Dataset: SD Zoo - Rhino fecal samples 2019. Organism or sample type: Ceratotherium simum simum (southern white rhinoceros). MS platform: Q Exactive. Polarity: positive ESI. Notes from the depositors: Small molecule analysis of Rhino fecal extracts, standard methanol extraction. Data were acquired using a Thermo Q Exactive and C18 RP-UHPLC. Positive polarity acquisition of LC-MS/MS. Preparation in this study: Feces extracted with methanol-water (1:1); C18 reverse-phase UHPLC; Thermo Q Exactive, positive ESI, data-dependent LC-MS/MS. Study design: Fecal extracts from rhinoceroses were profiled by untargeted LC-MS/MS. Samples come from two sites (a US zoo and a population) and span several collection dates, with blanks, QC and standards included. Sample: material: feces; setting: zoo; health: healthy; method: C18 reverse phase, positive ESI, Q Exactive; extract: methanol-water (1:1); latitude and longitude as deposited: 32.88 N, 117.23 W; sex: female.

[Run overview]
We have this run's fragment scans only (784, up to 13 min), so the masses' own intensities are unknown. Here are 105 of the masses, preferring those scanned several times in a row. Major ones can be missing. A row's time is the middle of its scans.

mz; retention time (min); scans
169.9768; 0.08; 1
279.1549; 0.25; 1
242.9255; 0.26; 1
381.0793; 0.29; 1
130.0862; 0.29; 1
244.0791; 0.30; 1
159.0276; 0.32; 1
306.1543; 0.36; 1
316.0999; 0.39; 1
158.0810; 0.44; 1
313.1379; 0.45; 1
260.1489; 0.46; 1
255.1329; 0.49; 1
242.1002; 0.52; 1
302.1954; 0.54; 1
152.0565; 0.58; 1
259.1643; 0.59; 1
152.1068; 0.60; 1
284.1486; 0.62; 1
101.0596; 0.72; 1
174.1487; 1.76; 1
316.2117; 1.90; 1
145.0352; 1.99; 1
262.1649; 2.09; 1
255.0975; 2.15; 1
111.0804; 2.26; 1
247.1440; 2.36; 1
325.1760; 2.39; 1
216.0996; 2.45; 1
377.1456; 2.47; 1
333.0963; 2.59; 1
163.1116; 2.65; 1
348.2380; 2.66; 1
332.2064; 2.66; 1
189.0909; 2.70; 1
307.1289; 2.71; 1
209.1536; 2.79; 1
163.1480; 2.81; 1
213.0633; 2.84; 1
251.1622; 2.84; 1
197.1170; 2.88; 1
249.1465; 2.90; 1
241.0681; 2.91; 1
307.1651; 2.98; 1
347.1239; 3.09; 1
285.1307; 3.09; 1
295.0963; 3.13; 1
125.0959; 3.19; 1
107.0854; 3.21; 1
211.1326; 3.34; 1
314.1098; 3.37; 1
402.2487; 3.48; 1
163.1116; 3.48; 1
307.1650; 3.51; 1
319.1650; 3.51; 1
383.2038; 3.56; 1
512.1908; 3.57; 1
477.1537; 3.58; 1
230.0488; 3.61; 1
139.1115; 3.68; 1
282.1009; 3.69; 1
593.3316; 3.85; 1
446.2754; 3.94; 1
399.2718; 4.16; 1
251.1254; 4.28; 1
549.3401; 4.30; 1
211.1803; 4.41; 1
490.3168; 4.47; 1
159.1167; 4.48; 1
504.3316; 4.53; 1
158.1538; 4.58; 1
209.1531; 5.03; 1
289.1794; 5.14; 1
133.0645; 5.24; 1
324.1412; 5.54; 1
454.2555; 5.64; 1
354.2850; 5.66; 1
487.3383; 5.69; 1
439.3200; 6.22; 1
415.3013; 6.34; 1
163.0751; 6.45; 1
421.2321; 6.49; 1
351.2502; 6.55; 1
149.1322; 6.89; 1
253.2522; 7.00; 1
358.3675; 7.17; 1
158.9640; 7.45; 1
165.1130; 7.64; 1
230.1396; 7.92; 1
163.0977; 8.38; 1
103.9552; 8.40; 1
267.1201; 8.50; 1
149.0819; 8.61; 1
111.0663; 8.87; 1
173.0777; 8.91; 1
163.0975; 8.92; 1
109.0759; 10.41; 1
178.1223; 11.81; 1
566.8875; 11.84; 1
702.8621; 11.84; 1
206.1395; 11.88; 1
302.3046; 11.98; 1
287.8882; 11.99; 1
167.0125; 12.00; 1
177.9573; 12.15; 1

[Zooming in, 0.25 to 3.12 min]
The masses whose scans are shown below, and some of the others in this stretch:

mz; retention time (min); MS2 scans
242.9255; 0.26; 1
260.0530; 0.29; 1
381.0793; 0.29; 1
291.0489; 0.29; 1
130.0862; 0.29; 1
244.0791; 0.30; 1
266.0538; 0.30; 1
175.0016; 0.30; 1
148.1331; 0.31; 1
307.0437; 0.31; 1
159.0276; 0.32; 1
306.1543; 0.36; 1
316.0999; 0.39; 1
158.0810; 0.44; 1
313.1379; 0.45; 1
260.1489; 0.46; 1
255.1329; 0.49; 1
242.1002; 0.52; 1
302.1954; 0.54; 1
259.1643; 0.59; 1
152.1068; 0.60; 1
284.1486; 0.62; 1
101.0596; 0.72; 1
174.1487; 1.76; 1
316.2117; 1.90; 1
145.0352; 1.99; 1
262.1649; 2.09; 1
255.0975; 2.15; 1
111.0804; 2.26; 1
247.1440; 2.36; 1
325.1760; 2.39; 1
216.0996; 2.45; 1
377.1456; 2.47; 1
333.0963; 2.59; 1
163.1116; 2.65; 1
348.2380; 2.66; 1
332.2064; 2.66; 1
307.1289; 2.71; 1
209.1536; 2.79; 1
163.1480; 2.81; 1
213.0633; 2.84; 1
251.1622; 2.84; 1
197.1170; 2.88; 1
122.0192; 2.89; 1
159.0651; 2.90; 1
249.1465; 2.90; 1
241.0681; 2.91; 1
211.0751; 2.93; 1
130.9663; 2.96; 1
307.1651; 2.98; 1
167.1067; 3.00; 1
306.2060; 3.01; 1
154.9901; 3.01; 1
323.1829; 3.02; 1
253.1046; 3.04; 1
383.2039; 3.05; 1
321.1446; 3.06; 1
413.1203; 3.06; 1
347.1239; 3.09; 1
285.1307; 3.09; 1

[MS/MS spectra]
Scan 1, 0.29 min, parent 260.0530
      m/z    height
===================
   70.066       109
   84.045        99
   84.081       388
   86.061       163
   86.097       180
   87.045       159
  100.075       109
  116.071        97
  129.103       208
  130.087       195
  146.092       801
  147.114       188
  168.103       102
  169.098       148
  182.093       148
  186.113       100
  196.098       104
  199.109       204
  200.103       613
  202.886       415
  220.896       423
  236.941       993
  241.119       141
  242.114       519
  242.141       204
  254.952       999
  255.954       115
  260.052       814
Small ions: 116.071 C5H10NO2+, 100.075 C5H10NO+, 87.045 C4H7O2+, 84.045 C4H6NO+, 70.066 C4H8N+.

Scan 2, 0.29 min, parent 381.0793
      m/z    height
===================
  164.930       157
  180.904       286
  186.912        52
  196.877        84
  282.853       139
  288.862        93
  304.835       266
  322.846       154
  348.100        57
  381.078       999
Reads as inorganic or metal-containing ion. (p = 0.80)

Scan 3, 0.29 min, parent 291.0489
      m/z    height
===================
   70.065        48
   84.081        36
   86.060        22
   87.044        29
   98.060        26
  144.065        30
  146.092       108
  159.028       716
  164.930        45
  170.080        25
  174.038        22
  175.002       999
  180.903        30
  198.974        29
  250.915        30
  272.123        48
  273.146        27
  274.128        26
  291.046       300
Best ion formula, uncertain: C10H12KN4O4+. Another ion of the same compound would help confirm this. (p = 0.57).
Fragment ions:
  70.065: C4H8N+
  291.046: C10H12KN4O4+ (precursor)

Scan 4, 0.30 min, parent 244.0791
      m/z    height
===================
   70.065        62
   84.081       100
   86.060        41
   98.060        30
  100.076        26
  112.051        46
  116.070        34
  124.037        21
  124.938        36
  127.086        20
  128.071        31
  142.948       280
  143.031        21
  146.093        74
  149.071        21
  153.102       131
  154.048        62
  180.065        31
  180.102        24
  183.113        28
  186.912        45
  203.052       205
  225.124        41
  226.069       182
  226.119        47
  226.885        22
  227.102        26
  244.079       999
Likely formula C8H15NO6 ([M+Na]+, ion C8H15NNaO6+). (p = 0.94).
Fragment ions:
  70.065: C4H8N+
  84.081: C5H10N+
  86.060: C4H8NO+
  98.060: C5H8NO+
  100.076: C5H10NO+
  116.070: C5H10NO2+
  124.037: C4H7NNaO2+
  128.071: C6H10NO2+
  143.031: C4H8NaO4+
  154.048: C5H9NNaO3+ loss of C3H6O3
  203.052: C6H12NaO6+ loss of C2H3N
  226.069: C8H13NNaO5+ loss of H2O
  244.079: C8H15NNaO6+ (precursor)
Structure candidates for C8H15NO6 [M+Na]+, most likely first:
  0.12 N-Acetyl-D-Mannosamine, CC(=O)NC(C=O)C(O)C(O)C(O)CO
  0.07 N-acetylglucosamine, CC(=O)NC1C(O)OC(CO)C(O)C1O
  0.81 other

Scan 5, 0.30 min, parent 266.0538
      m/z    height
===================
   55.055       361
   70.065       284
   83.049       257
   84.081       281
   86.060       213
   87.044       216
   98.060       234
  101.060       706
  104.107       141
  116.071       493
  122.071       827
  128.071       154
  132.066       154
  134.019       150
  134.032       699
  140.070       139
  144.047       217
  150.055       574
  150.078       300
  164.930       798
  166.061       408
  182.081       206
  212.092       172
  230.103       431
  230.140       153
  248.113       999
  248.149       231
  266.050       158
Best ion formula, uncertain: C9H13KN3O4+. (p = 0.89).
Fragment ions:
  55.055: C4H7+
  70.065: C4H8N+
  83.049: C5H7O+
  84.081: C5H10N+
  86.060: C4H8NO+
  87.044: C4H7O2+
  98.060: C5H8NO+
  101.060: C5H9O2+
  116.071: C5H10NO2+
  122.071: C6H8N3+
  128.071: C6H10NO2+
  132.066: C5H10NO3+
  140.070: C7H10NO2+
  150.055: C8H8NO2+
  166.061: C7H8N3O2+ loss of C2H5KO2
  182.081: C9H12NO3+ loss of HKN2O

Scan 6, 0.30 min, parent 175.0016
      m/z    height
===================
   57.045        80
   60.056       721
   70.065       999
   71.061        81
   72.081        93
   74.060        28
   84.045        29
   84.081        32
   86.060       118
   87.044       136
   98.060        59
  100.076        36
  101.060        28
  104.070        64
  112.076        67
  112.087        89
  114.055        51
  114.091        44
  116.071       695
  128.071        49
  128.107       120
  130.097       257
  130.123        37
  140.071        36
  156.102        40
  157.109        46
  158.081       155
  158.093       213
No confident match or formula.

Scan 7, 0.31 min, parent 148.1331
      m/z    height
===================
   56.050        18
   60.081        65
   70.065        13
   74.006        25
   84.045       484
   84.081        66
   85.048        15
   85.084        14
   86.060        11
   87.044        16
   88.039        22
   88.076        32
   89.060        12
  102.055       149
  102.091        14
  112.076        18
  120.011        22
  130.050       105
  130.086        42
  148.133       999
Best ion formula, uncertain: C7H18NO2+. This spectrum alone may not be enough to confirm it.

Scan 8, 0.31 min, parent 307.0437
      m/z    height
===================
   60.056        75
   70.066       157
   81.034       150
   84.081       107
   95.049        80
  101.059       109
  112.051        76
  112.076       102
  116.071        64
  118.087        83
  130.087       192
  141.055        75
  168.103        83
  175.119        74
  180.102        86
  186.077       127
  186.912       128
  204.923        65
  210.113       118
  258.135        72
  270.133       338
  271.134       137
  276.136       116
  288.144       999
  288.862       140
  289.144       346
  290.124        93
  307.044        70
Small ions: 141.055 C7H9O3+, 130.087 C6H12NO2+, 116.071 C5H10NO2+, 112.051 C4H6N3O+, 101.059 C5H9O2+, 95.049 C6H7O+, 84.081 C5H10N+, 81.034 C5H5O+, 70.066 C4H8N+. Possible markers: 70.066 (proline immonium).

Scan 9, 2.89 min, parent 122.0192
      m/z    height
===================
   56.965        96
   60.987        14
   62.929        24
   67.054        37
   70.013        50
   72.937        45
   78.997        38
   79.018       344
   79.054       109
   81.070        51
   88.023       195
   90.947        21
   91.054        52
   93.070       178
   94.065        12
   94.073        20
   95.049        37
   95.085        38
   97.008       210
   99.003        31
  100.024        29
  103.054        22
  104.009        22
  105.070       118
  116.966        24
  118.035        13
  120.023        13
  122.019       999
Unassigned.

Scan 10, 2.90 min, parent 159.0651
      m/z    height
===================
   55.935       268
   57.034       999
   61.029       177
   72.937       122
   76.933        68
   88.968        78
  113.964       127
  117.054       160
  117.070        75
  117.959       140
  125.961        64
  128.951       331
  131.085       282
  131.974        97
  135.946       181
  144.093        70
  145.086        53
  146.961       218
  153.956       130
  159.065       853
Best ion formula, uncertain: C7H11O4+. May be an in-source fragment.

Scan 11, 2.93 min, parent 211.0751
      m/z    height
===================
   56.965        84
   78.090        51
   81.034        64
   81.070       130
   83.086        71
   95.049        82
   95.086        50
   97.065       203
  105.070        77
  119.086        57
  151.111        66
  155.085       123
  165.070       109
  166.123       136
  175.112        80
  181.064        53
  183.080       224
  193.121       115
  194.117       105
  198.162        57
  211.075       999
The ion is C14H11O2+.

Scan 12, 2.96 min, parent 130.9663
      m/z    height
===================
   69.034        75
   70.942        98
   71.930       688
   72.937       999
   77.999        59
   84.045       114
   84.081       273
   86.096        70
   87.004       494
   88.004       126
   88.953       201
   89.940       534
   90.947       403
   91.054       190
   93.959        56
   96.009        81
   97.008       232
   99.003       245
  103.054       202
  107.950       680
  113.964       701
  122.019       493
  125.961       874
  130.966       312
Reads as inorganic or metal-containing ion. (p = 0.80)

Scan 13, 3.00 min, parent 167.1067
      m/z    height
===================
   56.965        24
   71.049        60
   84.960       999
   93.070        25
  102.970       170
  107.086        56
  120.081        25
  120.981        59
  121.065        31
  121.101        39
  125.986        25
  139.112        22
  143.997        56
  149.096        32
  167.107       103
Best ion formula, uncertain: C10H15O2+. Much of the strong signal is not assigned to this ion.

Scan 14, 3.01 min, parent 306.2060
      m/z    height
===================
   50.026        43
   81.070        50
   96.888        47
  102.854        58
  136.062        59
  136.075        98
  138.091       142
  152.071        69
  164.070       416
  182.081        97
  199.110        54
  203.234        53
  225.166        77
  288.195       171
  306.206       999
Likely formula C18H27NO3 ([M+H]+, ion C18H28NO3+). (p = 0.79).
Fragment ions:
  81.070: C6H9+
  136.075: C8H10NO+
  138.091: C8H12NO+
  152.071: C8H10NO2+
  164.070: C9H10NO2+
  182.081: C9H12NO3+
  288.195: C18H26NO2+ loss of H2O
  306.206: C18H28NO3+ (precursor)

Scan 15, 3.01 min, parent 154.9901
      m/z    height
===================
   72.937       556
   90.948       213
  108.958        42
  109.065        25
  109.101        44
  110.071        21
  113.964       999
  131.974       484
Reads as inorganic or metal-containing ion. (p = 0.80)

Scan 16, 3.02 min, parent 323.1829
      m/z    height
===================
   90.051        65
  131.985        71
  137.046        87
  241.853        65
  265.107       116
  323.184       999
Best ion formula, uncertain: C16H28NaO5+. Another ion of the same compound would help confirm this.

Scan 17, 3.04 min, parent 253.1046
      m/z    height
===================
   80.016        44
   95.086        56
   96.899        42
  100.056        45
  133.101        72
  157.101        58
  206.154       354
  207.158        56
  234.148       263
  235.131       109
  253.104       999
Small ions: 95.086 C7H11+.

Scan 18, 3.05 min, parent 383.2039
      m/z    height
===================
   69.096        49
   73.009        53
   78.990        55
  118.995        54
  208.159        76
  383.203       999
Best ion formula, uncertain: C18H32NaO7+. This scan alone may not settle the call.

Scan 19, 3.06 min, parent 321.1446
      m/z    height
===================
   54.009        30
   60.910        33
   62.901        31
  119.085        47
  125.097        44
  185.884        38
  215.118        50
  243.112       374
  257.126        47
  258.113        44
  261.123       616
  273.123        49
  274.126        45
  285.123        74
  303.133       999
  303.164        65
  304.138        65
Likely formula C16H20N2O5 ([M+H]+, ion C16H21N2O5+). (p = 0.80).
Fragment ions:
  119.085: C9H11+
  125.097: C8H13O+
  215.118: C13H15N2O+
  243.112: C14H15N2O2+ loss of C2H6O3
  258.113: C15H16NO3+ loss of CH5NO2
  261.123: C14H17N2O3+ loss of C2H4O2
  273.123: C15H17N2O3+ loss of CH4O2
  285.123: C16H17N2O3+ loss of 2 H2O
  303.133: C16H19N2O4+ loss of H2O

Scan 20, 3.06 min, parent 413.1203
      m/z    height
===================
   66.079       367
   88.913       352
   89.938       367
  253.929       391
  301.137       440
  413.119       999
Best ion formula, uncertain: C20H22NaO8+. This scan alone may not settle the call.

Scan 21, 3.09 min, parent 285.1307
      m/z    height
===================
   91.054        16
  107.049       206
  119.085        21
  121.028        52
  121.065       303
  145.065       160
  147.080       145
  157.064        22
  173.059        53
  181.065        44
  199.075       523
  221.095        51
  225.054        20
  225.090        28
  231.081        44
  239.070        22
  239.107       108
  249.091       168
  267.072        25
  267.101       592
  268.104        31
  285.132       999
Likely calcium adduct ion: CaC12H25N2OS+. (p = 0.51)

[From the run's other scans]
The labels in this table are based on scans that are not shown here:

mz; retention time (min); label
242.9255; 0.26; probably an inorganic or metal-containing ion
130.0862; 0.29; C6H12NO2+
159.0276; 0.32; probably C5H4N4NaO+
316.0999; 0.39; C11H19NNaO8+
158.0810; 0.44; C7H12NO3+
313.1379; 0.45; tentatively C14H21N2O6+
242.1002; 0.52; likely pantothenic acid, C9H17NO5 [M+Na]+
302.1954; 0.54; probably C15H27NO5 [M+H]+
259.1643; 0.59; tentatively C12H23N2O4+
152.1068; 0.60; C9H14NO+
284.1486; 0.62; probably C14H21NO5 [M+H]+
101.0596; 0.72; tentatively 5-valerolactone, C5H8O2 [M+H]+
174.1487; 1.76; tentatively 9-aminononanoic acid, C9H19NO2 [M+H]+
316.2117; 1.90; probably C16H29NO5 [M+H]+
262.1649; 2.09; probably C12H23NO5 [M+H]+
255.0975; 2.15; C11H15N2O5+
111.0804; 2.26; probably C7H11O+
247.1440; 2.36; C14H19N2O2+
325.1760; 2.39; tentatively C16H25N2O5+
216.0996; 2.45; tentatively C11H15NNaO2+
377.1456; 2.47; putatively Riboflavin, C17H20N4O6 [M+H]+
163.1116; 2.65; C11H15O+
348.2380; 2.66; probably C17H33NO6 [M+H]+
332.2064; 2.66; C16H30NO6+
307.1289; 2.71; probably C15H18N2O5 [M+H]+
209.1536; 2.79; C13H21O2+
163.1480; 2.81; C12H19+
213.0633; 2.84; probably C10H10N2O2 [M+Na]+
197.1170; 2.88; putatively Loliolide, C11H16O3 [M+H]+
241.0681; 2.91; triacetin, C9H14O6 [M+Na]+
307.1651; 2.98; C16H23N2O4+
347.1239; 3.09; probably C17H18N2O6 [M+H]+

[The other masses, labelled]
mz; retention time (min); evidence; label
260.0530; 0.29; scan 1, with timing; probably [M+K]+ of the molecule that gives 244.0791 (C8H15NO6)
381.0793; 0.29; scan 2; probably an inorganic or metal-containing ion
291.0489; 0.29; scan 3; tentatively C10H12KN4O4+
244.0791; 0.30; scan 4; probably C8H15NO6 [M+Na]+
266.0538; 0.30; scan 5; tentatively C9H13KN3O4+
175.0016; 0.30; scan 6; unassigned
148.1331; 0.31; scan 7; tentatively C7H18NO2+
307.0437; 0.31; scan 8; unassigned
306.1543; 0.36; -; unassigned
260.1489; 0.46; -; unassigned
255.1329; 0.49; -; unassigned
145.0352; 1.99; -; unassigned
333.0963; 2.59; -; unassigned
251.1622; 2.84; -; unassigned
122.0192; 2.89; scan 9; unassigned
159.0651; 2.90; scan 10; tentatively C7H11O4+
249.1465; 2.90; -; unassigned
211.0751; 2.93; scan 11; probably C14H11O2+
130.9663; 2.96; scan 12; probably an inorganic or metal-containing ion
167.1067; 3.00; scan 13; tentatively C10H15O2+ (the spectrum may be mixed)
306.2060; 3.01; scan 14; probably C18H27NO3 [M+H]+
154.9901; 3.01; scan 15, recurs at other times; probably an inorganic or metal-containing ion (perhaps background, or a peak's tail)
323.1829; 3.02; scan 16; tentatively C16H28NaO5+
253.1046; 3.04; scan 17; unassigned
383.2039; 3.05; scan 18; tentatively C18H32NaO7+
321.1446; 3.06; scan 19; probably C16H20N2O5 [M+H]+
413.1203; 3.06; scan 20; tentatively C20H22NaO8+
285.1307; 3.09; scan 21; probably a calcium adduct ion

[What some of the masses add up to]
- At 0.30 min, 2 masses probably come from one molecule, C8H15NO6: 244.0791 [M+Na]+ and 260.0530 [M+K]+.